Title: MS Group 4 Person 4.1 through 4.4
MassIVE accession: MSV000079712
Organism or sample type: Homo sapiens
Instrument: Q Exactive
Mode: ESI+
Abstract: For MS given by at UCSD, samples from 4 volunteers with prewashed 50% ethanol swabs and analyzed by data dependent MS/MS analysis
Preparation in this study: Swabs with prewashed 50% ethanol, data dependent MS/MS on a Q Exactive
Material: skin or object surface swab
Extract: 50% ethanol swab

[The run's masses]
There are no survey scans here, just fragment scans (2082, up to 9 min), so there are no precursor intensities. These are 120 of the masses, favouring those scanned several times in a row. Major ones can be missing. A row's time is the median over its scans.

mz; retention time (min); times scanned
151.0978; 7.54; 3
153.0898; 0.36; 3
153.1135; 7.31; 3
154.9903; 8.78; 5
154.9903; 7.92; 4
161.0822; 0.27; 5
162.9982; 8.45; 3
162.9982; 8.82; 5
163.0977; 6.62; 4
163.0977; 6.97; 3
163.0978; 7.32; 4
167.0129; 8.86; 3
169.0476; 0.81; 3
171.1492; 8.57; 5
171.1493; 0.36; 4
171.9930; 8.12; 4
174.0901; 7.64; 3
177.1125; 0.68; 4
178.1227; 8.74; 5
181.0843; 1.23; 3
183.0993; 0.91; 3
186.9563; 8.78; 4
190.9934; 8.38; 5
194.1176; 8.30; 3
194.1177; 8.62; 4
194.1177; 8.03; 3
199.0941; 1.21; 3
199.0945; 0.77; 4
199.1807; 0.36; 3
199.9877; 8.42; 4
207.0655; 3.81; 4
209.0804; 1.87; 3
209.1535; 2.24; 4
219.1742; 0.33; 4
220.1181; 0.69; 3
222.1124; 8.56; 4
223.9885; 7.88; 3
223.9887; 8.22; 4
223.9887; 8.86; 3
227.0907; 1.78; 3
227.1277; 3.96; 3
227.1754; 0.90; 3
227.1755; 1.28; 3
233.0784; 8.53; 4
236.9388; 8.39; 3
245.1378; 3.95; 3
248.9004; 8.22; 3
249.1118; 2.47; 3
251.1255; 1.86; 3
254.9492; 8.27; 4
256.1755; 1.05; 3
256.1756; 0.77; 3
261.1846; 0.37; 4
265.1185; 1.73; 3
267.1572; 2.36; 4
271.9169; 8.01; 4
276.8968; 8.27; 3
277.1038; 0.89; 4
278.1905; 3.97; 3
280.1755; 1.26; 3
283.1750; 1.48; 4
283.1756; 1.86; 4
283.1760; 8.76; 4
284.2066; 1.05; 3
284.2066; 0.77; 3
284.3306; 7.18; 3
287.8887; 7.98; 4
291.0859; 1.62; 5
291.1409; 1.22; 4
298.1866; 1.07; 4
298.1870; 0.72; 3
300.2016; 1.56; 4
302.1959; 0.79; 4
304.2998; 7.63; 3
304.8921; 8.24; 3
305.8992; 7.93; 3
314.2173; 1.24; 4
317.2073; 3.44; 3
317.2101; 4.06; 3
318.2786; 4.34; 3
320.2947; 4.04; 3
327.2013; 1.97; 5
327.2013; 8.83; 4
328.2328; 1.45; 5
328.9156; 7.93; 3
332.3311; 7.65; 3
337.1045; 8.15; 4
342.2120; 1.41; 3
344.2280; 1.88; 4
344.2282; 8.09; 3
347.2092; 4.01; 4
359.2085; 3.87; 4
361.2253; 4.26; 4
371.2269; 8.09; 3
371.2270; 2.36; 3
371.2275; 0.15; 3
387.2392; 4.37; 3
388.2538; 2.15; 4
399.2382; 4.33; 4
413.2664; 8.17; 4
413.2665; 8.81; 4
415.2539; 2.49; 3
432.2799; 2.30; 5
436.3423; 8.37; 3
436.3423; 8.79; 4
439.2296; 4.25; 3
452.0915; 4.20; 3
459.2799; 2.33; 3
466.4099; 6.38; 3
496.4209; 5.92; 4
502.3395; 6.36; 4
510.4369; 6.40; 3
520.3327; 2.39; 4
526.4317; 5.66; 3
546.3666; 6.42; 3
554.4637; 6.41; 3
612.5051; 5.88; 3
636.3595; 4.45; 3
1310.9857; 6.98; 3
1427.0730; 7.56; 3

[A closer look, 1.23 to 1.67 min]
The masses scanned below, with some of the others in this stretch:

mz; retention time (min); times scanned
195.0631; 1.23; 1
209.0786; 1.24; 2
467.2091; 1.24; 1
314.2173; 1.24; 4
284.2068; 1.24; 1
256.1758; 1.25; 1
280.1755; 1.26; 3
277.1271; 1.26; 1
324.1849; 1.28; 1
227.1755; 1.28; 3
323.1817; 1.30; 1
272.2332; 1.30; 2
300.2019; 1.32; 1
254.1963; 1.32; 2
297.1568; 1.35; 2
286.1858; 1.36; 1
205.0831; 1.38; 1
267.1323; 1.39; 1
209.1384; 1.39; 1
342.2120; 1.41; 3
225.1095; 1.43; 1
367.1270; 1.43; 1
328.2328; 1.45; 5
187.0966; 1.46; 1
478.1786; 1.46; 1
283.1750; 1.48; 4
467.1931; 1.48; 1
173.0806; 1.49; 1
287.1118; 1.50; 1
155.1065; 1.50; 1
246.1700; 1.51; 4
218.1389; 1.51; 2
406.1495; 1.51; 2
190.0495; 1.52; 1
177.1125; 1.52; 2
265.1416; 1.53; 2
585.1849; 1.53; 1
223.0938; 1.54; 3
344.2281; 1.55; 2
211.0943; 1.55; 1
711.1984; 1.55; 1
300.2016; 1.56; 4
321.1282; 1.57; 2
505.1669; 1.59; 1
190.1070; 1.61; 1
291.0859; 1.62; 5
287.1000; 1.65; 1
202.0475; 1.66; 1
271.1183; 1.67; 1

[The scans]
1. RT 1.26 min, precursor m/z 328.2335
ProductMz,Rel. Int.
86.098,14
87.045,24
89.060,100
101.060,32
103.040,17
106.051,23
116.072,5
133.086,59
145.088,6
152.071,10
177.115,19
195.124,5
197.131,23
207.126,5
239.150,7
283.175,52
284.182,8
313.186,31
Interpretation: C14H34NO7+; most likely C14H30O7 as [M+NH4]+. No structure assigned. This scan alone may not settle the call. Confidence 0.82.
Peaks:
  89.060: C4H9O2+
  101.060: C5H9O2+
  152.071: C8H10NO2+
  239.150: C10H23O6+ (loss of C4H11NO)
  283.175: C12H27O7+ (loss of C2H7N)

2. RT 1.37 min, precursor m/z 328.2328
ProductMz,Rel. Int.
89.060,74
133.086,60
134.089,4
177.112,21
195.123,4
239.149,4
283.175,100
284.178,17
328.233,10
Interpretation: [M+NH4]+ of C14H30O7; best candidate, uncertain: CCOCCOCCOCCOCCOCCOCCO. Confidence 0.62. Class: Organooxygen compounds.
Peaks:
  89.060: C4H9O2+
  195.123: C8H19O5+ (loss of C6H15NO2)
  239.149: C10H23O6+ (loss of C4H11NO)
  283.175: C12H27O7+ (loss of C2H7N)
  328.233: precursor
Structure candidates for C14H30O7 [M+NH4]+, most likely first:
  CCOCCOCCOCCOCCOCCOCCO, p=62%
  not listed, p=38%

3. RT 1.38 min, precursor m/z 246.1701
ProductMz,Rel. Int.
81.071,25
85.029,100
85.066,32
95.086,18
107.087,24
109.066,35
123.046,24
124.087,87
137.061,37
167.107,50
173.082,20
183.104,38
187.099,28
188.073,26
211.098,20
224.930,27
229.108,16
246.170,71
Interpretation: The ion is C12H24NO4+. This scan alone may not settle the call.

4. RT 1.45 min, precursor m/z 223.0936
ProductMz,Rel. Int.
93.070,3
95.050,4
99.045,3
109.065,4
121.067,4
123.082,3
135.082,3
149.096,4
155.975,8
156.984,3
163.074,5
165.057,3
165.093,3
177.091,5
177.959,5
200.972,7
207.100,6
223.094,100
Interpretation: C10H16NaO4+; most likely C10H16O4 as [M+Na]+. No structure assigned.

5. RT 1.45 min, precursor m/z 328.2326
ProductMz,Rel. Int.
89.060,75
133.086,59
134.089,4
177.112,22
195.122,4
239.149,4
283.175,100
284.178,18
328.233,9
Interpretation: [M+NH4]+ of C14H30O7; best candidate, uncertain: CCOCCOCCOCCOCCOCCOCCO. Confidence 0.62.
Peaks:
  89.060: C4H9O2+
  195.122: C8H19O5+ (loss of C6H15NO2)
  239.149: C10H23O6+ (loss of C4H11NO)
  283.175: C12H27O7+ (loss of C2H7N)
  328.233: precursor
Structure candidates for C14H30O7 [M+NH4]+, most likely first:
  CCOCCOCCOCCOCCOCCOCCO, p=62%
  not listed, p=38%

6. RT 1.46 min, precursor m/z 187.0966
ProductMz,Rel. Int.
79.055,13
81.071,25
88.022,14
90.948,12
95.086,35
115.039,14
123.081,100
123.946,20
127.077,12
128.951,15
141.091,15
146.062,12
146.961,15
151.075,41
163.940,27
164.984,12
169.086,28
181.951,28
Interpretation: C9H15O4+; most likely C9H14O4 as [M+H]+. No structure assigned. This scan alone may not settle the call. Confidence 0.77.
Peaks:
  79.055: C6H7+ (loss of C3H8O4)
  81.071: C6H9+ (loss of C3H6O4)
  95.086: C7H11+ (loss of C2H4O4)
  115.039: C5H7O3+ (loss of C4H8O)
  123.081: C8H11O+ (loss of CH2O2 + H2O)
  141.091: C8H13O2+ (loss of CH2O2)
  151.075: C9H11O2+ (loss of 2 H2O)
  169.086: C9H13O3+ (loss of H2O)

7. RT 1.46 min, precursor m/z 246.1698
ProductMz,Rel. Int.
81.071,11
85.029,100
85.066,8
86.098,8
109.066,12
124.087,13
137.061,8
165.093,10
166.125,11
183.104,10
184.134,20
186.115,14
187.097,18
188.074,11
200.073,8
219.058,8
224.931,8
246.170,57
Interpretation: The ion is C12H24NO4+. Confidence 1.00.
Peaks:
  85.029: C4H5O2+ (loss of C8H19NO2)
  184.134: C10H18NO2+ (loss of C2H6O2)
  187.097: C9H15O4+ (loss of C3H9N)
  246.170: precursor

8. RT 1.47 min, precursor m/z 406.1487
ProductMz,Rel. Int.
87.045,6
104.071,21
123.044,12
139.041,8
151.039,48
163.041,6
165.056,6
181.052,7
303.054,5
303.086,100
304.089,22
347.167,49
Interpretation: C20H24NO8+; most likely C20H23NO8 as [M+H]+. No structure assigned. Confidence 0.75.
Peaks:
  104.071: C4H10NO2+
  123.044: C7H7O2+
  151.039: C8H7O3+
  303.086: C16H15O6+ (loss of C4H9NO2)
Structure candidates for C20H23NO8 [M+H]+, most likely first:
  O=C(O)CCCNCc1c(O)cc(O)c2c1OC(c1ccc(O)c(O)c1)C(O)C2 (in silico), p=14%
  not listed, p=86%

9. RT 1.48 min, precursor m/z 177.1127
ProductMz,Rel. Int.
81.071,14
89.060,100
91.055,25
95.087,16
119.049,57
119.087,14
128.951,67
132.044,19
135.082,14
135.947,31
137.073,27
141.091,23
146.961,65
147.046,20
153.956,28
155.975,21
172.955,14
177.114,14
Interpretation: Best ion formula, uncertain: C8H17O4+. Some main peaks are unassigned, so the spectrum may be mixed.

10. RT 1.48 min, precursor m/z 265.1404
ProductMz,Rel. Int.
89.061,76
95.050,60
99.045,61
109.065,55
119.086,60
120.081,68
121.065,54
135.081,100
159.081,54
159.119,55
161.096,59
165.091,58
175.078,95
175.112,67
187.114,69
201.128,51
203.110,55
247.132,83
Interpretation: Small ions: 109.065 C7H9O+, 99.045 C5H7O2+, 95.050 C6H7O+.

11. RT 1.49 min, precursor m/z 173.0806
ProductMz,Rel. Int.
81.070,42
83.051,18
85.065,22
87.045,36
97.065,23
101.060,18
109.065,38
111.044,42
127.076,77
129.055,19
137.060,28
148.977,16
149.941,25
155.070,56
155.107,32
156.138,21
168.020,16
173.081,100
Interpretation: The ion is C8H13O4+. Confidence 0.97.
Peaks:
  81.070: C6H9+ (loss of C2H4O4)
  85.065: C5H9O+ (loss of C3H4O3)
  87.045: C4H7O2+ (loss of C4H6O2)
  97.065: C6H9O+ (loss of C2H4O3)
  101.060: C5H9O2+ (loss of C3H4O2)
  109.065: C7H9O+ (loss of CH2O2 + H2O)
  111.044: C6H7O2+ (loss of C2H6O2)
  127.076: C7H11O2+ (loss of CH2O2)
  129.055: C6H9O3+ (loss of C2H4O)
  137.060: C8H9O2+ (loss of 2 H2O)
  155.070: C8H11O3+ (loss of H2O)
  173.081: precursor

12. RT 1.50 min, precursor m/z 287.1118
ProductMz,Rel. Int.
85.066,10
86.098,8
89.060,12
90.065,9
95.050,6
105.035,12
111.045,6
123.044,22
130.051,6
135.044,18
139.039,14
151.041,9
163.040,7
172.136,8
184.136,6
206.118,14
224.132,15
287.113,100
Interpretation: Small ions: 123.044 C7H7O2+, 89.060 C4H9O2+. Commonly read as 89.060 (polyethylene glycol unit), though other structures fit.

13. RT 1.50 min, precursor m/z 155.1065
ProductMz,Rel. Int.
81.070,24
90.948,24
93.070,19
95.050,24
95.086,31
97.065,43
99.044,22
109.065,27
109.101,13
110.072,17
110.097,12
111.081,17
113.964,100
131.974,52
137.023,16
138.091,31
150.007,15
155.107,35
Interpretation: C9H15O2+; most likely C9H14O2 as [M+H]+. No structure assigned. Confidence 0.79.
Peaks:
  81.070: C6H9+ (loss of C3H6O2)
  93.070: C7H9+ (loss of C2H6O2)
  95.050: C6H7O+ (loss of C3H8O)
  95.086: C7H11+ (loss of C2H4O2)
  97.065: C6H9O+ (loss of C3H6O)
  99.044: C5H7O2+ (loss of C4H8)
  109.065: C7H9O+ (loss of C2H6O)
  109.101: C8H13+ (loss of CH2O2)
  111.081: C7H11O+ (loss of C2H4O)
  155.107: precursor

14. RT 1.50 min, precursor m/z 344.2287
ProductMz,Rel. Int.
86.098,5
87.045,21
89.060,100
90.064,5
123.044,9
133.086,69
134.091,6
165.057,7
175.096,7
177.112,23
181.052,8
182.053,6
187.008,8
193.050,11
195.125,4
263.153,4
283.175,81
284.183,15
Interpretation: [M+NH4]+ of C14H30O8, probably heptaethylene glycol, OCCOCCOCCOCCOCCOCCOCCO. Confidence 0.78.
Peaks:
  87.045: C4H7O2+
  89.060: C4H9O2+
  123.044: C7H7O2+
  175.096: C8H15O4+
  283.175: C12H27O7+ (loss of C2H7NO)
Structure candidates for C14H30O8 [M+NH4]+, most likely first:
  heptaethylene glycol, OCCOCCOCCOCCOCCOCCOCCO, p=78%
  not listed, p=22%

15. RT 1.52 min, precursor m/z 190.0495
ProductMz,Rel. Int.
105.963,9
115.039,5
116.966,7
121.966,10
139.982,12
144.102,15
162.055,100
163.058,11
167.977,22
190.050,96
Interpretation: [M+H]+ of C10H7NO3, probably Kynurenic acid, O=C(O)c1cc(=O)c2ccccc2[nH]1. Confidence 0.74. Class: Quinolines and derivatives.
Peaks:
  162.055: C9H8NO2+ (loss of CO)
  190.050: precursor
Structure candidates for C10H7NO3 [M+H]+, most likely first:
  Kynurenic acid, O=C(O)c1cc(=O)c2ccccc2[nH]1, p=74%
  not listed, p=26%

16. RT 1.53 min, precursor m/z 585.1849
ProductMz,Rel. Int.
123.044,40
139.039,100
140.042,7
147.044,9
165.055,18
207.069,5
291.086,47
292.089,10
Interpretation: The ion is C26H33O15+. Confidence 1.00.
Peaks:
  123.044: C7H7O2+
  139.039: C7H7O3+
  147.044: C9H7O2+
  165.055: C9H9O3+
  291.086: C15H15O6+

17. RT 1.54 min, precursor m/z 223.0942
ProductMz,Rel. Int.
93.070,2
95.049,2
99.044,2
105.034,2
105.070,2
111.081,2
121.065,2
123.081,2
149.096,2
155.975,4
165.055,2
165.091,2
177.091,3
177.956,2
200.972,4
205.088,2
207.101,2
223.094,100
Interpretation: C10H16NaO4+; most likely C10H16O4 as [M+Na]+. No structure assigned.

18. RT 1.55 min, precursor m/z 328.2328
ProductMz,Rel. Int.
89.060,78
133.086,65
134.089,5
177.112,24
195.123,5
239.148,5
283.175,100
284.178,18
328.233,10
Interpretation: [M+NH4]+ of C14H30O7; best candidate, uncertain: CCOCCOCCOCCOCCOCCOCCO. Confidence 0.62.
Peaks:
  89.060: C4H9O2+
  195.123: C8H19O5+ (loss of C6H15NO2)
  239.148: C10H23O6+ (loss of C4H11NO)
  283.175: C12H27O7+ (loss of C2H7N)
  328.233: precursor
Structure candidates for C14H30O7 [M+NH4]+, most likely first:
  CCOCCOCCOCCOCCOCCOCCO, p=62%
  not listed, p=38%

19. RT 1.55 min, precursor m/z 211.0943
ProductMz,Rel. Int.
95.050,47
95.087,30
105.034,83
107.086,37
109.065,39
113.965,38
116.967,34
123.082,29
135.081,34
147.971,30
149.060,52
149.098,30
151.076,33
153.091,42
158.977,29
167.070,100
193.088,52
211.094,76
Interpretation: Best ion formula, uncertain: C9H16NaO4+. This spectrum alone may not be enough to confirm it.

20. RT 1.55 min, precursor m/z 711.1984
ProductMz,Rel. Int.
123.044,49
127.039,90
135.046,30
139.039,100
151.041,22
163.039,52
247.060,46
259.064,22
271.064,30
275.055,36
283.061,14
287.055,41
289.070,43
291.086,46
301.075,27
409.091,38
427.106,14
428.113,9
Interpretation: Small ions: 127.039 C6H7O3+, 123.044 C7H7O2+.

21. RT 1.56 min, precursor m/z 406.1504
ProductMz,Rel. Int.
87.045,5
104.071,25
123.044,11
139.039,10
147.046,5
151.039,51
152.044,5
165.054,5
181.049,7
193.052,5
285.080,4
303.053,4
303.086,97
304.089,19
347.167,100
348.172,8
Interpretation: C20H24NO8+; most likely C20H23NO8 as [M+H]+. No structure assigned. Confidence 0.75.
Peaks:
  87.045: C4H7O2+
  104.071: C4H10NO2+
  123.044: C7H7O2+
  139.039: C7H7O3+
  151.039: C8H7O3+
  165.054: C9H9O3+
  181.049: C9H9O4+
  303.086: C16H15O6+ (loss of C4H9NO2)
Structure candidates for C20H23NO8 [M+H]+, most likely first:
  O=C(O)CCCNCc1c(O)cc(O)c2c1OC(c1ccc(O)c(O)c1)C(O)C2 (in silico), p=14%
  not listed, p=86%

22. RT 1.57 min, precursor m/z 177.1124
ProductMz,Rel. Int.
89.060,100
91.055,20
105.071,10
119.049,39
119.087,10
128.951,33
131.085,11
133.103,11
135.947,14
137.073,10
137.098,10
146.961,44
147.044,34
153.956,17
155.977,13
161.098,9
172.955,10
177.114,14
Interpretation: Best ion formula, uncertain: C8H17O4+. This scan alone may not settle the call. Some main peaks are unassigned, so the spectrum may be mixed.

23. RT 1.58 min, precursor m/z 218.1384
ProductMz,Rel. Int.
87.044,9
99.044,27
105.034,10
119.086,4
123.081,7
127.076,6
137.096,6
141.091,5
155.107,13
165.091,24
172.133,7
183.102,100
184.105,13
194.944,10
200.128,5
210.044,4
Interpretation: Comes out with scan 4, and the two masses fit one molecule, C10H16O4, as [M+Na]+ there and [M+NH4]+ here. The ion is then C10H20NO4+.
Peaks:
  87.044: C4H7O2+ (loss of C6H13NO2)
  99.044: C5H7O2+ (loss of C5H13NO2)
  105.034: C7H5O+
  119.086: C9H11+
  123.081: C8H11O+
  127.076: C7H11O2+ (loss of C3H9NO2)
  137.096: C9H13O+
  141.091: C8H13O2+ (loss of C2H7NO2)
  155.107: C9H15O2+ (loss of CH5NO2)
  165.091: C10H13O2+ (loss of 2 H2O + NH3)
  172.133: C9H18NO2+ (loss of CH2O2)
  183.102: C10H15O3+ (loss of H2O + NH3)
  200.128: C10H18NO3+ (loss of H2O)

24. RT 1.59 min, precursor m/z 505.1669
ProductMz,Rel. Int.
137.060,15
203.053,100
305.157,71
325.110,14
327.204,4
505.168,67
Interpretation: Tentatively Hovetrichoside A, COc1cc(C(CO)C(OC2OC(CO)C(O)C(O)C2O)c2ccc(O)c(OC)c2)ccc1O or a related isomer (C23H30O11, [M+Na]+). Confidence 0.58. Class: Stilbenes.
Peaks:
  137.060: C8H9O2+
  203.053: C6H12NaO6+
  325.110: C10H22NaO10+ (loss of C13H8O)
  505.168: precursor

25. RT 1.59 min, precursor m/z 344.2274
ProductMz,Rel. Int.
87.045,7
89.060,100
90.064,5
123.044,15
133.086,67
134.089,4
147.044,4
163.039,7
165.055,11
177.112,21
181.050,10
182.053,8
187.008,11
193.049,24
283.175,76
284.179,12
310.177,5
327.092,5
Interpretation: [M+NH4]+ of C14H30O8, probably heptaethylene glycol, OCCOCCOCCOCCOCCOCCOCCO. Confidence 0.76.
Peaks:
  87.045: C4H7O2+
  89.060: C4H9O2+
  123.044: C7H7O2+
  147.044: C9H7O2+
  165.055: C9H9O3+
  283.175: C12H27O7+ (loss of C2H7NO)
Structure candidates for C14H30O8 [M+NH4]+, most likely first:
  heptaethylene glycol, OCCOCCOCCOCCOCCOCCOCCO, p=76%
  not listed, p=24%

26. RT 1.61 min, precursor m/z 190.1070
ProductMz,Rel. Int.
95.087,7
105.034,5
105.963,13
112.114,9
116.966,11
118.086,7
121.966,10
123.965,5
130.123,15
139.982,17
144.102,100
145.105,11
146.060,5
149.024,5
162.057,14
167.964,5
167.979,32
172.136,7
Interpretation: The ion is C8H16NO4+. Confidence 1.00. Class: Carboxylic acids and derivatives.
Peaks:
  105.034: C7H5O+
  118.086: C5H12NO2+ (loss of C3H4O2)
  144.102: C7H14NO2+ (loss of CH2O2)

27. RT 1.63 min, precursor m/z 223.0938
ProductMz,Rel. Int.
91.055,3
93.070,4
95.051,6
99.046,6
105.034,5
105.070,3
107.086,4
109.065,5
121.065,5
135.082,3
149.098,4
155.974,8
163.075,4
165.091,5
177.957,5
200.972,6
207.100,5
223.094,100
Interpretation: Best ion formula, uncertain: C10H16NaO4+.

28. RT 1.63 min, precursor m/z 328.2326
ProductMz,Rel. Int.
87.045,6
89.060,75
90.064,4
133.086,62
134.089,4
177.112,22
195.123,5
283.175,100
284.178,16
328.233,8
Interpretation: [M+NH4]+ of C14H30O7; best candidate, uncertain: CCOCCOCCOCCOCCOCCOCCO. Confidence 0.62. Class: Organooxygen compounds.
Peaks:
  87.045: C4H7O2+
  89.060: C4H9O2+
  195.123: C8H19O5+ (loss of C6H15NO2)
  283.175: C12H27O7+ (loss of C2H7N)
  328.233: precursor
Structure candidates for C14H30O7 [M+NH4]+, most likely first:
  CCOCCOCCOCCOCCOCCOCCO, p=62%
  not listed, p=38%

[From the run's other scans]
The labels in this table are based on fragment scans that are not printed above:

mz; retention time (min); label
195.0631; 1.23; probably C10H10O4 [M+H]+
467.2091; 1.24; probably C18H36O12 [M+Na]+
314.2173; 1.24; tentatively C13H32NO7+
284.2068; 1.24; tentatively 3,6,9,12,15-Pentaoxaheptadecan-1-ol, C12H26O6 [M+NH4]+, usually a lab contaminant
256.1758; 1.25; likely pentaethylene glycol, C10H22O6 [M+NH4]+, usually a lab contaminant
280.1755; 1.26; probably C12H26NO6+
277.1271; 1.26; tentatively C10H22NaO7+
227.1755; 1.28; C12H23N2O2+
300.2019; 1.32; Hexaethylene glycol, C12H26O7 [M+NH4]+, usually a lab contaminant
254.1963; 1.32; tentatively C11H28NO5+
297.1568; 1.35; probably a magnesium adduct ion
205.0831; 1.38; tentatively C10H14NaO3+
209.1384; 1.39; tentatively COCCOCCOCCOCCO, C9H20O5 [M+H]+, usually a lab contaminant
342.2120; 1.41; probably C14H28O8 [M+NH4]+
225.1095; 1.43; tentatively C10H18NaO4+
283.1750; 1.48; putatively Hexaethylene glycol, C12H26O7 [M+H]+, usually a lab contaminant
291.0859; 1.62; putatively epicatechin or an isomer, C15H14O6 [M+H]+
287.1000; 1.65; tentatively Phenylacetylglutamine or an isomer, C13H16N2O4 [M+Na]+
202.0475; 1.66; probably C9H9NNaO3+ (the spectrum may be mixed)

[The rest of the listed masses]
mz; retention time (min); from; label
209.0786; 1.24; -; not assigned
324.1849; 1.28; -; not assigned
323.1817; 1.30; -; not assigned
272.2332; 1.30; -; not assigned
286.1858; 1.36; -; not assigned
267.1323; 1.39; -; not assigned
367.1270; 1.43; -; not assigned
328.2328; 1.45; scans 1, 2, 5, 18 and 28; tentatively CCOCCOCCOCCOCCOCCOCCO, C14H30O7 [M+NH4]+, usually a lab contaminant
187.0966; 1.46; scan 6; probably C9H14O4 [M+H]+
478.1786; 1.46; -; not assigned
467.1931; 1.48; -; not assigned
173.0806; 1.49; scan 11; C8H13O4+
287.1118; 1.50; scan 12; not assigned
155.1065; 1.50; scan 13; probably C9H14O2 [M+H]+
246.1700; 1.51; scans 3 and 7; probably C12H24NO4+
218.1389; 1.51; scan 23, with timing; probably [M+NH4]+ of the molecule that gives 223.0938 (C10H16O4)
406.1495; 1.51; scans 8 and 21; probably C20H23NO8 [M+H]+
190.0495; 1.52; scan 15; likely Kynurenic acid, C10H7NO3 [M+H]+
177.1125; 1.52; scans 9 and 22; tentatively C8H17O4+ (the spectrum may be mixed)
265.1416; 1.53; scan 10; not assigned
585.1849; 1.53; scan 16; C26H33O15+
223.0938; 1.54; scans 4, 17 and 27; probably C10H16O4 [M+Na]+
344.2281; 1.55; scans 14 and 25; likely heptaethylene glycol, C14H30O8 [M+NH4]+, usually a lab contaminant
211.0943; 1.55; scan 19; tentatively C9H16NaO4+
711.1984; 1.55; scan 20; not assigned
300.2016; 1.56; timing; probably [M+NH4]+ of the molecule that gives 283.1750 (putatively Hexaethylene glycol), usually a lab contaminant
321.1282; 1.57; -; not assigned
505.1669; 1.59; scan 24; tentatively Hovetrichoside A or an isomer, C23H30O11 [M+Na]+
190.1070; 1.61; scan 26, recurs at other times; C8H16NO4+ (perhaps background, or a peak's tail)
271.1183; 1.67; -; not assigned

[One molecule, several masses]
- At 1.48 min, 2 masses probably come from one molecule, putatively Hexaethylene glycol (C12H26O7), usually a lab contaminant: 283.1750 [M+H]+ and 300.2016 [M+NH4]+.
- At 1.54 min, 2 masses probably come from one molecule, C10H16O4: 223.0938 [M+Na]+ and 218.1389 [M+NH4]+.